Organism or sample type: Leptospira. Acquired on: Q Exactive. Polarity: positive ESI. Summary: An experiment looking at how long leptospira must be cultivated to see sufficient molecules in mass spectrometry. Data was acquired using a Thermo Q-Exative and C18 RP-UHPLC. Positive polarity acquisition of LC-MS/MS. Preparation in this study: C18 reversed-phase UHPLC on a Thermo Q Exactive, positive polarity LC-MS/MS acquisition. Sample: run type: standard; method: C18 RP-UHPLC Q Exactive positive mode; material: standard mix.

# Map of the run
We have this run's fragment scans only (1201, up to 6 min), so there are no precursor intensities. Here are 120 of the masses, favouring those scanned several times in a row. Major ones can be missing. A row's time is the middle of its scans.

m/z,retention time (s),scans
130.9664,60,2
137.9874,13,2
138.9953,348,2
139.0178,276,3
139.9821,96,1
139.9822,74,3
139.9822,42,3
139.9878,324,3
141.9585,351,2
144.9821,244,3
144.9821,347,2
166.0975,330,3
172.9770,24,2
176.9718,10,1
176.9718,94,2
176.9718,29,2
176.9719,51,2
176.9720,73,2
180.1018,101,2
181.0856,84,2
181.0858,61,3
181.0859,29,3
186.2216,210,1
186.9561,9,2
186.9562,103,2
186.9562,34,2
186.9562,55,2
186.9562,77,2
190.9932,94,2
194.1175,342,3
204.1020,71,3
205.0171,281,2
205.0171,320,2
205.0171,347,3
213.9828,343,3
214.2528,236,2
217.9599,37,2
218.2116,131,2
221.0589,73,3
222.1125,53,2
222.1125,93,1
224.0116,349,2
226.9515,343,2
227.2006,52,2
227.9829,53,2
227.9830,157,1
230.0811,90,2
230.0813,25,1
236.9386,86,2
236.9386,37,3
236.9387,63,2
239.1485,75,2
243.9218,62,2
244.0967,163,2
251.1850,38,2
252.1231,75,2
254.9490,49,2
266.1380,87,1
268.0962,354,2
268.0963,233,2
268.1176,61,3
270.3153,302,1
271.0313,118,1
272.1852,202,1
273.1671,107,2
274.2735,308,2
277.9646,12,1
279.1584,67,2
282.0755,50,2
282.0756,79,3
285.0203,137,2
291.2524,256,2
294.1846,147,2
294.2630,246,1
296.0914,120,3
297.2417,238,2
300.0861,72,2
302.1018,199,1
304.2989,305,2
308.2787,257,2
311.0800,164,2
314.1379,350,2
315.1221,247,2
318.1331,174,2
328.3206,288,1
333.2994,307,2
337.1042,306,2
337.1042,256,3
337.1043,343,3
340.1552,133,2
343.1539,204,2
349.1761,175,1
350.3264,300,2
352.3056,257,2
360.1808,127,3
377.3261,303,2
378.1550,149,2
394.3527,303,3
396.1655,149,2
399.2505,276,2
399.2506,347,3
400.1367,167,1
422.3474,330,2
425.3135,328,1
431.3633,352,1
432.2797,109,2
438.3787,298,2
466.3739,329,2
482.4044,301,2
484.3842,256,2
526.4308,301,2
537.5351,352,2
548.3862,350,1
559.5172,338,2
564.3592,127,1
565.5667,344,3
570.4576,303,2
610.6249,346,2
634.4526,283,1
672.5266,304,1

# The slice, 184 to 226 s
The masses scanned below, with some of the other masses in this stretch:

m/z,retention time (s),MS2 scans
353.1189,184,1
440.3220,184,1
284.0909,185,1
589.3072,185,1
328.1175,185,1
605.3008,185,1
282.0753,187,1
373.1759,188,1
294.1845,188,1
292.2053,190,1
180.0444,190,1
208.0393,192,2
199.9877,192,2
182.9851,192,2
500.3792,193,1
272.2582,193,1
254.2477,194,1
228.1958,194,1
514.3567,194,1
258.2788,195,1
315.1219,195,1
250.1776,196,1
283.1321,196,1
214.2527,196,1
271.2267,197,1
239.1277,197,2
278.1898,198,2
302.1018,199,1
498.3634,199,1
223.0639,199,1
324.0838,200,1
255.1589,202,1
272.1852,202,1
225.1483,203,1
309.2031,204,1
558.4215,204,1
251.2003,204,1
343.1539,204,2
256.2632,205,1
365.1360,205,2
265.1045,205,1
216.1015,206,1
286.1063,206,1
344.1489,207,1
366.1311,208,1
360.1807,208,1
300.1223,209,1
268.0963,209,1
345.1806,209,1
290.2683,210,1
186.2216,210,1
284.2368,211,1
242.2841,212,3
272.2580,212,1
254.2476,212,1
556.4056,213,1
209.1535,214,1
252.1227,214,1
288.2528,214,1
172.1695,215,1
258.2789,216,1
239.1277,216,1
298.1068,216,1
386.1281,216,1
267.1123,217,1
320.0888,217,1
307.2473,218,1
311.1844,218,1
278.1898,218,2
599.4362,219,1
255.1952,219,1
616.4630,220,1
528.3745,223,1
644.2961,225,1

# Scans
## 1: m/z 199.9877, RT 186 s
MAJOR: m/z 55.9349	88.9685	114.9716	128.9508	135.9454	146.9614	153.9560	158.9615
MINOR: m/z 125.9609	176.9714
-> Reads as inorganic or metal-containing ion.

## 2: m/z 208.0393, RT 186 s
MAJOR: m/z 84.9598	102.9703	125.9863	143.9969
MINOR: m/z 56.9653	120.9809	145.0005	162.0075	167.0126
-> Probably not a sample metabolite as such: calcium adduct ion, CaC7H10N3O2+.

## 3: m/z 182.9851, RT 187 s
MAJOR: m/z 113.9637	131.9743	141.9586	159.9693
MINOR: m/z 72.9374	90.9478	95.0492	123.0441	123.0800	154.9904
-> Reads as inorganic or metal-containing ion.

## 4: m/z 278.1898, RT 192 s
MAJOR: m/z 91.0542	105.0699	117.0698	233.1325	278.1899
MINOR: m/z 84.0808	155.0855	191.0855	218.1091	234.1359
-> [M+H]+, C20H23N, CN(C)CCC=C1c2ccccc2CCc2ccccc21, Amitriptyline [level 2]. Class: Dibenzocycloheptenes.
Peak formulas, by exact mass:
- 84.0808 C5H10N+
- 91.0542 C7H7+ benzyl/tropylium
- 105.0699 C8H9+
- 117.0698 C9H9+
- 155.0855 C12H11+
- 191.0855 C15H11+ (C5H13N lost)
- 218.1091 C17H14+•
- 233.1325 C18H17+ (C2H7N lost)
- 278.1899 C20H24N+ (precursor)

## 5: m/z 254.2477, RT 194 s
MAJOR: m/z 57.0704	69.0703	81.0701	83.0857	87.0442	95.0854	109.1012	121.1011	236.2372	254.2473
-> Composition C16H32NO+; not identified further.
Peak formulas, by exact mass:
- 57.0704 C4H9+
- 69.0703 C5H9+
- 81.0701 C6H9+
- 83.0857 C6H11+
- 95.0854 C7H11+
- 109.1012 C8H13+
- 121.1011 C9H13+
- 236.2372 C16H30N+ (H2O lost)
- 254.2473 C16H32NO+ (precursor)

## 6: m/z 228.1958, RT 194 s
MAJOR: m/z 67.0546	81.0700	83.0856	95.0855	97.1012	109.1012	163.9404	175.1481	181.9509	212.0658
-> Composition C13H26NO2+; not identified further.
Peak formulas, by exact mass:
- 67.0546 C5H7+
- 81.0700 C6H9+
- 83.0856 C6H11+
- 95.0855 C7H11+
- 97.1012 C7H13+
- 109.1012 C8H13+
- 175.1481 C13H19+ (2 H2O + NH3 lost)

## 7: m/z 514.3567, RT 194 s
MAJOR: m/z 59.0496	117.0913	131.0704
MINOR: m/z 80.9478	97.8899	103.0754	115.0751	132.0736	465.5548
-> Likely formula C24H48O10 ([M+NH4]+, ion C24H52NO10+).
Peak formulas, by exact mass:
- 59.0496 C3H7O+
- 103.0754 C5H11O2+
- 115.0751 C6H11O2+
- 117.0913 C6H13O2+
- 131.0704 C6H11O3+
Ranked candidates for C24H48O10 [M+NH4]+:
- 0.16 CC(O)COC(C)COC(C)COC(C)COC(C)COC(C)COC(C)COC(C)C(=O)O (in silico)
- 0.08 CC(O)COC(C)COC(C)COC(C)C(=O)OC(C)COC(C)COC(C)COC(C)CO
- 0.04 CC(O)COC(C)COC(C)COC(C)COC(C)COC(C)COC(C)COCCC(=O)O
- 0.72 none of these

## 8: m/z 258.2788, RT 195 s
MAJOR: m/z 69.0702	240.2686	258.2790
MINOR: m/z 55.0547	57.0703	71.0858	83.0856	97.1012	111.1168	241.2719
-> Likely formula C16H35NO ([M+H]+, ion C16H36NO+).
Peak formulas, by exact mass:
- 55.0547 C4H7+
- 57.0703 C4H9+
- 69.0702 C5H9+
- 83.0856 C6H11+
- 97.1012 C7H13+
- 240.2686 C16H34N+ (H2O lost)
- 258.2790 C16H36NO+ (precursor)
Ranked candidates for C16H35NO [M+H]+:
- 0.22 1-aminohexadecan-2-ol, CCCCCCCCCCCCCCC(O)CN
- 0.03 CCCCCCCCCCCCC(O)CCCN (in silico)
- 0.75 none of these

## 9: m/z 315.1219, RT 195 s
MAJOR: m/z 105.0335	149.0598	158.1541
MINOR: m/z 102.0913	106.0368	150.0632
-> [M+H]+ of C18H18O5; probably Diethylene glycol dibenzoate, O=C(OCCOCCOC(=O)c1ccccc1)c1ccccc1 or a near isomer.
Peak formulas, by exact mass:
- 105.0335 C7H5O+
- 149.0598 C9H9O2+
Ranked candidates for C18H18O5 [M+H]+:
- 0.42 Diethylene glycol dibenzoate, O=C(OCCOCCOC(=O)c1ccccc1)c1ccccc1
- 0.58 none of these

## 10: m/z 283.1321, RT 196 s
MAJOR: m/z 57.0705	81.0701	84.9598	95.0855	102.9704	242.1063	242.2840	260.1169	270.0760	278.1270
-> Low-mass fragments fit 95.0855 C7H11+, 81.0701 C6H9+, 57.0705 C4H9+.

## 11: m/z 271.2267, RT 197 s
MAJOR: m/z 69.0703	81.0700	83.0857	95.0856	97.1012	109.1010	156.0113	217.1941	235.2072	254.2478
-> Composition C16H31O3+; not identified further.
Peak formulas, by exact mass:
- 69.0703 C5H9+
- 81.0700 C6H9+
- 83.0857 C6H11+
- 95.0856 C7H11+
- 97.1012 C7H13+
- 109.1010 C8H13+
- 217.1941 C16H25+ (3 H2O lost)

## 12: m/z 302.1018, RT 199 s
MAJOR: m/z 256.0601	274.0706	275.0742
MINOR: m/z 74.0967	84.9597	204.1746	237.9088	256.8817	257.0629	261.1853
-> Ion formula probably C16H16NO5+.
Peak formulas, by exact mass:
- 256.0601 C14H10NO4+ (C2H6O lost)
- 274.0706 C14H12NO5+ (C2H4 lost)
Ranked candidates for C16H15NO5 [M+H]+:
- 0.07 CCOC(=O)c1cn2c(cc1=O)-c1cc(O)c(O)cc1CC2
- 0.07 CCOC(=O)c1cn2c3c(cc(OC)cc3c1=O)C(=O)CC2
- 0.86 none of these

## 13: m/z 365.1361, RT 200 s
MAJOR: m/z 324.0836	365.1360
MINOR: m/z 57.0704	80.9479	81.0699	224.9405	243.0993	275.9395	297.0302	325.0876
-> Composition C20H22NaO5+; not identified further. This ion alone may not settle the call.

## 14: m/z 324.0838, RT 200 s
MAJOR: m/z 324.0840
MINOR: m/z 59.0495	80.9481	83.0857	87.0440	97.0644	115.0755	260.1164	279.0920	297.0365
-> Ion formula probably C16H15NNaO5+. This ion alone may not settle the call.
Peak formulas, by exact mass:
- 59.0495 C3H7O+
- 83.0857 C6H11+
- 87.0440 C4H7O2+
- 97.0644 C6H9O+
- 115.0755 C6H11O2+
- 324.0840 C16H15NNaO5+ (precursor)

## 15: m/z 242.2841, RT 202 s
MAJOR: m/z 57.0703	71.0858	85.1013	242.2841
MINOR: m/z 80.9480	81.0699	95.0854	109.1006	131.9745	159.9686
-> Composition C16H36N+; not identified further. Likely class: Organonitrogen compounds.
Peak formulas, by exact mass:
- 57.0703 C4H9+
- 71.0858 C5H11+
- 85.1013 C6H13+
- 242.2841 C16H36N+ (precursor)

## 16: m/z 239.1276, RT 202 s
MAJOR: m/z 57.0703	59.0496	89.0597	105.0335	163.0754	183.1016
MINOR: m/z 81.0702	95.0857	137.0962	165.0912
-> Likely formula C13H18O4 ([M+H]+, ion C13H19O4+).
Peak formulas, by exact mass:
- 57.0703 C4H9+
- 59.0496 C3H7O+
- 81.0702 C6H9+
- 89.0597 C4H9O2+
- 95.0857 C7H11+
- 105.0335 C7H5O+
- 137.0962 C9H13O+
- 163.0754 C10H11O2+ (C3H8O2 lost)
- 165.0912 C10H13O2+ (C3H6O2 lost)
- 183.1016 C10H15O3+ (C3H4O lost)
Ranked candidates for C13H18O4 [M+H]+:
- 0.14 2-[2-(2-methoxyethoxy)ethoxy]-1-phenylethanone, COCCOCCOCC(=O)c1ccccc1
- 0.09 1-(2-hydroxypropoxy)propan-2-yl benzoate, CC(O)COCC(C)OC(=O)c1ccccc1
- 0.77 none of these

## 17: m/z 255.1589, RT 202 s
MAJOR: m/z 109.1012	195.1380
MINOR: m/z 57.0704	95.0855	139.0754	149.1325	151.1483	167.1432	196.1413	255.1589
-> Likely formula C14H22O4 ([M+H]+, ion C14H23O4+).
Peak formulas, by exact mass:
- 57.0704 C4H9+
- 95.0855 C7H11+
- 109.1012 C8H13+
- 139.0754 C8H11O2+
- 149.1325 C11H17+
- 151.1483 C11H19+
- 167.1432 C11H19O+ (C3H4O3 lost)
- 195.1380 C12H19O2+ (C2H4O2 lost)
- 255.1589 C14H23O4+ (precursor)

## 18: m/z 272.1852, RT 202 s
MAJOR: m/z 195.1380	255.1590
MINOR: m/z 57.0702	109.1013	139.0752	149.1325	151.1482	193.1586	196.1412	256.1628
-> Comes out with scan 17, and together they fit one molecule, C14H22O4, as [M+H]+ there and [M+NH4]+ here. So this ion is probably C14H26NO4+.
Peak formulas, by exact mass:
- 57.0702 C4H9+
- 109.1013 C8H13+
- 139.0752 C8H11O2+
- 149.1325 C11H17+
- 151.1482 C11H19+
- 195.1380 C12H19O2+ (C2H7NO2 lost)
- 255.1590 C14H23O4+ (NH3 lost)

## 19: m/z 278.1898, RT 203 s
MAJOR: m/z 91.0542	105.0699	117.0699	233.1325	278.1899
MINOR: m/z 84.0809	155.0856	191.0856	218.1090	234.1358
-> Composition C20H24N+; not identified further. Likely class: Dibenzocycloheptenes.
Peak formulas, by exact mass:
- 84.0809 C5H10N+
- 91.0542 C7H7+
- 105.0699 C8H9+
- 117.0699 C9H9+
- 155.0856 C12H11+
- 191.0856 C15H11+ (C5H13N lost)
- 218.1090 C17H14+•
- 233.1325 C18H17+ (C2H7N lost)
- 278.1899 C20H24N+ (precursor)

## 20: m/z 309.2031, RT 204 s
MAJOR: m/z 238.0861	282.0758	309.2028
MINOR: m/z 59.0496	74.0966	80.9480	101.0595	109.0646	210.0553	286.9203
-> Ion formula probably C16H30NaO4+. The call may need more than this one scan.

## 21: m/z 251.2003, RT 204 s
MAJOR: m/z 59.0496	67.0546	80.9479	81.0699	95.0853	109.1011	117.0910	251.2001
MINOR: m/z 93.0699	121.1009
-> Composition C16H27O2+; not identified further.
Peak formulas, by exact mass:
- 59.0496 C3H7O+
- 67.0546 C5H7+
- 81.0699 C6H9+
- 93.0699 C7H9+
- 95.0853 C7H11+
- 109.1011 C8H13+
- 117.0910 C6H13O2+
- 121.1009 C9H13+
- 251.2001 C16H27O2+ (precursor)

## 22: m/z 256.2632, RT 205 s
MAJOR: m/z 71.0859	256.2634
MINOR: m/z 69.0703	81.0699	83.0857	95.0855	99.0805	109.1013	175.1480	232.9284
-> Composition C16H34NO+; not identified further.
Peak formulas, by exact mass:
- 69.0703 C5H9+
- 71.0859 C5H11+
- 81.0699 C6H9+
- 83.0857 C6H11+
- 95.0855 C7H11+
- 99.0805 C6H11O+
- 109.1013 C8H13+
- 256.2634 C16H34NO+ (precursor)

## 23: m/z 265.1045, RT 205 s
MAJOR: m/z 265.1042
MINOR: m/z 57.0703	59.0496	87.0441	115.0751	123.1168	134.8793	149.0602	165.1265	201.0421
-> Ion formula probably C12H18NaO5+.
Peak formulas, by exact mass:
- 57.0703 C4H9+
- 59.0496 C3H7O+
- 87.0441 C4H7O2+
- 115.0751 C6H11O2+
- 123.1168 C9H15+
- 149.0602 C9H9O2+
- 265.1042 C12H18NaO5+ (precursor)

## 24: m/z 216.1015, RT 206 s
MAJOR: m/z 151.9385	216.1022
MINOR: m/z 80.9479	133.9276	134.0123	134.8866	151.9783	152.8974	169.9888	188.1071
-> Ion formula probably C13H14NO2+. The call may need more than this one scan.

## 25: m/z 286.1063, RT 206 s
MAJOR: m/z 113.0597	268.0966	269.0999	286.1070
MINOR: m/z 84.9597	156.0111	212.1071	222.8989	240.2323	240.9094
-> Likely Coumarin 343, O=C(O)c1cc2cc3c4c(c2oc1=O)CCCN4CCC3 (C16H15NO4, [M+H]+). Likely class: Coumarins and derivatives.
Peak formulas, by exact mass:
- 113.0597 C6H9O2+
- 268.0966 C16H14NO3+ (H2O lost)
- 286.1070 C16H16NO4+ (precursor)
Ranked candidates for C16H15NO4 [M+H]+:
- 0.75 Coumarin 343, O=C(O)c1cc2cc3c4c(c2oc1=O)CCCN4CCC3
- 0.25 none of these

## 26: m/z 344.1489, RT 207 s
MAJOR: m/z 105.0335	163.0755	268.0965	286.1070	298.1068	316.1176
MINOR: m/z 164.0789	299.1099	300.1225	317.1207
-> Ion formula probably C19H22NO5+.
Peak formulas, by exact mass:
- 105.0335 C7H5O+
- 163.0755 C10H11O2+
- 268.0965 C16H14NO3+ (C3H8O2 lost)
- 286.1070 C16H16NO4+ (C3H6O lost)
- 298.1068 C17H16NO4+ (C2H6O lost)
- 300.1225 C17H18NO4+ (C2H4O lost)
- 316.1176 C17H18NO5+ (C2H4 lost)

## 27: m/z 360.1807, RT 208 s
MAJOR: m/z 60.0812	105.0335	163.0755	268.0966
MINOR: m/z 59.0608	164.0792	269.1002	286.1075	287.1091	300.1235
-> Composition C20H26NO5+; not identified further. Likely class: Benzene and substituted derivatives.
Peak formulas, by exact mass:
- 105.0335 C7H5O+
- 163.0755 C10H11O2+
- 286.1075 C16H16NO4+ (C4H10O lost)

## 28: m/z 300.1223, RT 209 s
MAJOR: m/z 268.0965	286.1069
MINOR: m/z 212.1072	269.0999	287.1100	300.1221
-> Likely formula C17H17NO4 ([M+H]+, ion C17H18NO4+). Likely class: Coumarins and derivatives.
Peak formulas, by exact mass:
- 268.0965 C16H14NO3+ (CH4O lost)
- 286.1069 C16H16NO4+ (CH2 lost)
- 300.1221 C17H18NO4+ (precursor)
Ranked candidates for C17H17NO4 [M+H]+:
- 0.20 COC(=O)c1cc2cc3c4c(c2oc1=O)CCCN4CCC3 (in silico)
- 0.80 none of these

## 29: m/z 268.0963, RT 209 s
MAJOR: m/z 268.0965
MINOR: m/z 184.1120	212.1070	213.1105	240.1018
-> Appears at about the same time as scan 25, and together they fit one molecule, C16H15NO4, as [M+H]+ there and [M+H-H2O]+ here. The ion is then C16H14NO3+.
Peak formulas, by exact mass:
- 184.1120 C13H14N+ (C3O3 lost)
- 212.1070 C14H14NO+ (C2O2 lost)
- 240.1018 C15H14NO2+ (CO lost)
- 268.0965 C16H14NO3+ (precursor)

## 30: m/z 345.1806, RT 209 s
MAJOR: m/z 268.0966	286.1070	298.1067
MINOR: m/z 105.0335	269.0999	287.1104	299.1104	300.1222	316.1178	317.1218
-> Ion formula probably C19H25N2O4+.
Peak formulas, by exact mass:
- 105.0335 C7H5O+
- 268.0966 C16H14NO3+
- 286.1070 C16H16NO4+ (C3H9N lost)
- 300.1222 C17H18NO4+ (C2H7N lost)
Ranked candidates for C19H21NO4 [M+NH4]+:
- 0.12 CCCOC(=O)c1cccc(N2C(=O)C3C4CCC(C4)C3C2=O)c1
- 0.08 CC(C)OC(=O)c1cccc(N2C(=O)C3C4CCC(C4)C3C2=O)c1
- 0.04 CC(C)OC(=O)c1cc2cc3c4c(c2oc1=O)CCCN4CCC3
- 0.76 none of these

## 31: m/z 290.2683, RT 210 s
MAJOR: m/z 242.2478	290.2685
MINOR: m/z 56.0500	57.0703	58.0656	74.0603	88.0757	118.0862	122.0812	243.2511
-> Likely formula C16H35NO3 ([M+H]+, ion C16H36NO3+). Likely class: Organonitrogen compounds.
Peak formulas, by exact mass:
- 56.0500 C3H6N+
- 57.0703 C4H9+
- 58.0656 C3H8N+
- 74.0603 C3H8NO+
- 88.0757 C4H10NO+
- 118.0862 C5H12NO2+
- 122.0812 C4H12NO3+
- 242.2478 C15H32NO+ (CH4O2 lost)
- 290.2685 C16H36NO3+ (precursor)
Ranked candidates for C16H35NO3 [M+H]+:
- 0.49 N,N-bis(2-hydroxyethyl)dodecan-1-amine oxide, CCCCCCCCCCCC[N+]([O-])(CCO)CCO
- 0.51 none of these

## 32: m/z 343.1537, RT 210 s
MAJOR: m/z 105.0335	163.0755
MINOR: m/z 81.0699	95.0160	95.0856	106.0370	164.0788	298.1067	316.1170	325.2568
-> [M+H]+ of C20H22O5; probably Di(propylene glycol) dibenzoate, CC(COCC(C)OC(=O)c1ccccc1)OC(=O)c1ccccc1 or a near isomer. Likely class: Benzene and substituted derivatives.
Peak formulas, by exact mass:
- 105.0335 C7H5O+
- 163.0755 C10H11O2+
Ranked candidates for C20H22O5 [M+H]+:
- 0.47 Di(propylene glycol) dibenzoate, CC(COCC(C)OC(=O)c1ccccc1)OC(=O)c1ccccc1
- 0.11 2-(2-benzoyloxypropoxy)propyl benzoate, CC(COC(=O)c1ccccc1)OCC(C)OC(=O)c1ccccc1
- 0.10 3-(3-benzoyloxypropoxy)propyl benzoate, O=C(OCCCOCCCOC(=O)c1ccccc1)c1ccccc1
- 0.09 2-(1-benzoyloxypropan-2-yloxy)propyl benzoate, CC(COC(=O)c1ccccc1)OC(C)COC(=O)c1ccccc1
- 0.23 none of these

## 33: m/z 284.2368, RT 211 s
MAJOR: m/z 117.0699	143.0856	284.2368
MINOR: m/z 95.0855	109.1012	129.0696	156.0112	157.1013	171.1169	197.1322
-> Likely formula C20H29N ([M+H]+, ion C20H30N+).
Peak formulas, by exact mass:
- 95.0855 C7H11+
- 109.1012 C8H13+
- 117.0699 C9H9+
- 129.0696 C10H9+
- 143.0856 C11H11+
- 157.1013 C12H13+
- 171.1169 C13H15+
- 197.1322 C15H17+ (C5H13N lost)
- 284.2368 C20H30N+ (precursor)
Ranked candidates for C20H29N [M+H]+:
- 0.28 CN(C)CCC=C1c2ccccc2CCC2CCCCC12
- 0.72 none of these

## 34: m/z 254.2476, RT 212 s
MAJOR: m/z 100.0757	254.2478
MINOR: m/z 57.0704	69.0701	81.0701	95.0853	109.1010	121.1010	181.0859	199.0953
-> Likely formula C16H31NO ([M+H]+, ion C16H32NO+).
Peak formulas, by exact mass:
- 57.0704 C4H9+
- 69.0701 C5H9+
- 81.0701 C6H9+
- 95.0853 C7H11+
- 100.0757 C5H10NO+
- 109.1010 C8H13+
- 121.1010 C9H13+
- 254.2478 C16H32NO+ (precursor)

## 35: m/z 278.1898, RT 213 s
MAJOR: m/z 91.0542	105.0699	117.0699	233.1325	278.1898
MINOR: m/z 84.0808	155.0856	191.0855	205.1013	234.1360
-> Composition C20H24N+; not identified further. Likely class: Dibenzocycloheptenes.
Peak formulas, by exact mass:
- 84.0808 C5H10N+
- 91.0542 C7H7+
- 105.0699 C8H9+
- 117.0699 C9H9+
- 155.0856 C12H11+
- 191.0855 C15H11+ (C5H13N lost)
- 205.1013 C16H13+ (C4H11N lost)
- 233.1325 C18H17+ (C2H7N lost)
- 278.1898 C20H24N+ (precursor)

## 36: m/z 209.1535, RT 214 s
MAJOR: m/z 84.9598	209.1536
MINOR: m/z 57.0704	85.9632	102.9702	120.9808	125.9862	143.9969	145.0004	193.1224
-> Ion formula probably C13H21O2+. The call may need more than this one scan.

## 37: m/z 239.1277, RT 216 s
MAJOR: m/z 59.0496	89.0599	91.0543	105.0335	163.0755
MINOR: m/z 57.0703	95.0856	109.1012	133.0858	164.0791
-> Likely formula C13H18O4 ([M+H]+, ion C13H19O4+).
Peak formulas, by exact mass:
- 57.0703 C4H9+
- 59.0496 C3H7O+
- 89.0599 C4H9O2+
- 91.0543 C7H7+
- 95.0856 C7H11+
- 105.0335 C7H5O+
- 109.1012 C8H13+
- 133.0858 C6H13O3+
- 163.0755 C10H11O2+ (C3H8O2 lost)
Ranked candidates for C13H18O4 [M+H]+:
- 0.14 2-[2-(2-methoxyethoxy)ethoxy]-1-phenylethanone, COCCOCCOCC(=O)c1ccccc1
- 0.09 1-(2-hydroxypropoxy)propan-2-yl benzoate, CC(O)COCC(C)OC(=O)c1ccccc1
- 0.77 none of these

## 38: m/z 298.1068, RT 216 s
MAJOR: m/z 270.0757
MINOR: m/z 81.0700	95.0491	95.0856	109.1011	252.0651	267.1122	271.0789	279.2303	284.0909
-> Likely formula C17H15NO4 ([M+H]+, ion C17H16NO4+).
Peak formulas, by exact mass:
- 252.0651 C15H10NO3+ (C2H6O lost)
- 270.0757 C15H12NO4+ (C2H4 lost)
- 284.0909 C16H14NO4+ (CH2 lost)

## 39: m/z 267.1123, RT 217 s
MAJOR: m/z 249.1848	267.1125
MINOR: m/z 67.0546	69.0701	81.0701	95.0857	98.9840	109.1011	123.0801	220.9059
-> Low-mass fragments fit 109.1011 C8H13+, 95.0857 C7H11+, 81.0701 C6H9+, 69.0701 C5H9+, 67.0546 C5H7+.

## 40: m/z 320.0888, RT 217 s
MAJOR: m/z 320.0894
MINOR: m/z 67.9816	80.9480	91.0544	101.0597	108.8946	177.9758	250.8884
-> Appears at about the same time as scan 38, and the two masses fit one molecule, C17H15NO4, as [M+H]+ there and [M+Na]+ here. The ion is then C17H15NNaO4+.

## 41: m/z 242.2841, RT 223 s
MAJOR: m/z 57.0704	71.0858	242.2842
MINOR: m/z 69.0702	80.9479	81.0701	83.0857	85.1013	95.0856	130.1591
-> Composition C16H36N+; not identified further. Likely class: Organonitrogen compounds.
Peak formulas, by exact mass:
- 57.0704 C4H9+
- 71.0858 C5H11+
- 85.1013 C6H13+
- 130.1591 C8H20N+
- 242.2842 C16H36N+ (precursor)

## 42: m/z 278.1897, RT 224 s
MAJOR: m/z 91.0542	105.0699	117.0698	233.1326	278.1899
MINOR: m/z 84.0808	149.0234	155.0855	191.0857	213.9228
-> Composition C20H24N+; not identified further. Likely class: Dibenzocycloheptenes.
Peak formulas, by exact mass:
- 84.0808 C5H10N+
- 91.0542 C7H7+
- 105.0699 C8H9+
- 117.0698 C9H9+
- 155.0855 C12H11+
- 191.0857 C15H11+ (C5H13N lost)
- 233.1326 C18H17+ (C2H7N lost)
- 278.1899 C20H24N+ (precursor)

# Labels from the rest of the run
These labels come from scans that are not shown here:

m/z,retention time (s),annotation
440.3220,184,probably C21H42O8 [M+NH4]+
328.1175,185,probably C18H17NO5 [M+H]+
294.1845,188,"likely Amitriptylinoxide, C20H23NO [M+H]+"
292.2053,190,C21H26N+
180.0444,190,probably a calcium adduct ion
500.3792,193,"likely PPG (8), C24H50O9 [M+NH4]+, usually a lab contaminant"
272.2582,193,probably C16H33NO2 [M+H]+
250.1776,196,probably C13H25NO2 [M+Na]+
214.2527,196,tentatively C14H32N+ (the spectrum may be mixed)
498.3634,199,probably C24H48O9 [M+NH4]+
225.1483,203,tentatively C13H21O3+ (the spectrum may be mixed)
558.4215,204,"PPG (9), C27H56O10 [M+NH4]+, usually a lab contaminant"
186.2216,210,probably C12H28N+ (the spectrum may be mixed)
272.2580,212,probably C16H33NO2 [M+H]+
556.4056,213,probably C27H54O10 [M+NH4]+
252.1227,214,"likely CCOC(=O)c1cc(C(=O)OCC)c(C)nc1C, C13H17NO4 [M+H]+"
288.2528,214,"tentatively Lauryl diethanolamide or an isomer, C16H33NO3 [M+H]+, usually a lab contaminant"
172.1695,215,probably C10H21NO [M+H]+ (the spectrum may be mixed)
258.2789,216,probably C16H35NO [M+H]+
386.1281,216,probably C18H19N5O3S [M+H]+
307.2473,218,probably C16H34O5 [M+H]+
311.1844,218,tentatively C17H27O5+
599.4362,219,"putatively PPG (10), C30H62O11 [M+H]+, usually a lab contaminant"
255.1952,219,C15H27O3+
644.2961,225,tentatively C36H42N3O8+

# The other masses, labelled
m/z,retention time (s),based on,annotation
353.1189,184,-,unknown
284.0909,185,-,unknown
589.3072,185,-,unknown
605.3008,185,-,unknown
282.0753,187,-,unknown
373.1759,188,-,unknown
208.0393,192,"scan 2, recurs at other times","probably a calcium adduct ion (perhaps background, or a peak's tail)"
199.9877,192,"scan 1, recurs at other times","probably an inorganic or metal-containing ion (perhaps background, or a peak's tail)"
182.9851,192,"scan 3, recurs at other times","probably an inorganic or metal-containing ion (perhaps background, or a peak's tail)"
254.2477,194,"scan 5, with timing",probably [M+H-H2O]+ of the molecule that gives 272.2582 (C16H33NO2)
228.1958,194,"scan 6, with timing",probably [M+H]+ of the molecule that gives 250.1776 (C13H25NO2)
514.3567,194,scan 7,probably C24H48O10 [M+NH4]+
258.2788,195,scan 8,probably C16H35NO [M+H]+
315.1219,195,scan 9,"likely Diethylene glycol dibenzoate or an isomer, C18H18O5 [M+H]+, usually a lab contaminant"
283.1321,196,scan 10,unknown
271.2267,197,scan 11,C16H31O3+
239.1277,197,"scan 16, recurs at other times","probably C13H18O4 [M+H]+ (perhaps background, or a peak's tail)"
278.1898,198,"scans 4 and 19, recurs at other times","putatively Amitriptyline, C20H23N [M+H]+ (perhaps background, or a peak's tail)"
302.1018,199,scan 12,tentatively C16H16NO5+
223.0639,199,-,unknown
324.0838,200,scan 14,tentatively C16H15NNaO5+
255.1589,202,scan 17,probably C14H22O4 [M+H]+
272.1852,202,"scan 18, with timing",probably [M+NH4]+ of the molecule that gives 255.1589 (C14H22O4)
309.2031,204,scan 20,tentatively C16H30NaO4+
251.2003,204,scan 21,C16H27O2+
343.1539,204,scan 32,"likely Di(propylene glycol) dibenzoate or an isomer, C20H22O5 [M+H]+, usually a lab contaminant"
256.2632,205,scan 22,C16H34NO+
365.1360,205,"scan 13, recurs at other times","probably C20H22NaO5+ (perhaps background, or a peak's tail)"
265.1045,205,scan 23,tentatively C12H18NaO5+
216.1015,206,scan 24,tentatively C13H14NO2+
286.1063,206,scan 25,"likely Coumarin 343, C16H15NO4 [M+H]+, usually a lab contaminant"
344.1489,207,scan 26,tentatively C19H22NO5+
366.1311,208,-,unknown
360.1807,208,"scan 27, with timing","probably [M+NH4]+ of the molecule that gives 343.1539 (likely Di(propylene glycol) dibenzoate or an isomer), usually a lab contaminant"
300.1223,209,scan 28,probably C17H17NO4 [M+H]+
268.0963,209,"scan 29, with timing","probably [M+H-H2O]+ of the molecule that gives 286.1063 (likely Coumarin 343), usually a lab contaminant"
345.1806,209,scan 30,tentatively C19H25N2O4+
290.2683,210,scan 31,probably C16H35NO3 [M+H]+
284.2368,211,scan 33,probably C20H29N [M+H]+
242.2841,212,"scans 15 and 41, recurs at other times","C16H36N+ (perhaps background, or a peak's tail)"
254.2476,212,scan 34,probably C16H31NO [M+H]+
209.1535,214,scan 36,tentatively C13H21O2+
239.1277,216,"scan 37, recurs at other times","probably C13H18O4 [M+H]+ (perhaps background, or a peak's tail)"
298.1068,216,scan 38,probably C17H15NO4 [M+H]+
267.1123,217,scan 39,unknown
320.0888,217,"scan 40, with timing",probably [M+Na]+ of the molecule that gives 298.1068 (C17H15NO4)
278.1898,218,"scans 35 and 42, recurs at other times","C20H24N+ (perhaps background, or a peak's tail)"
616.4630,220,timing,"probably [M+NH4]+ of the molecule that gives 599.4362 (putatively PPG (10)), usually a lab contaminant"
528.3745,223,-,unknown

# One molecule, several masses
- At 193 s, 2 masses probably come from one molecule, C16H33NO2: 272.2582 [M+H]+ and 254.2477 [M+H-H2O]+.
- At 196 s, 2 masses probably come from one molecule, C13H25NO2: 250.1776 [M+Na]+ and 228.1958 [M+H]+.
- At 202 s, 2 masses probably come from one molecule, C14H22O4: 255.1589 [M+H]+ and 272.1852 [M+NH4]+.
- At 204 s, 2 masses probably come from one molecule, likely Di(propylene glycol) dibenzoate or an isomer (C20H22O5), usually a lab contaminant: 343.1539 [M+H]+ and 360.1807 [M+NH4]+.
- At 206 s, 2 masses probably come from one molecule, likely Coumarin 343 (C16H15NO4), usually a lab contaminant: 286.1063 [M+H]+ and 268.0963 [M+H-H2O]+.
- At 216 s, 2 masses probably come from one molecule, C17H15NO4: 298.1068 [M+H]+ and 320.0888 [M+Na]+.
- At 219 s, 2 masses probably come from one molecule, putatively PPG (10) (C30H62O11), usually a lab contaminant: 599.4362 [M+H]+ and 616.4630 [M+NH4]+.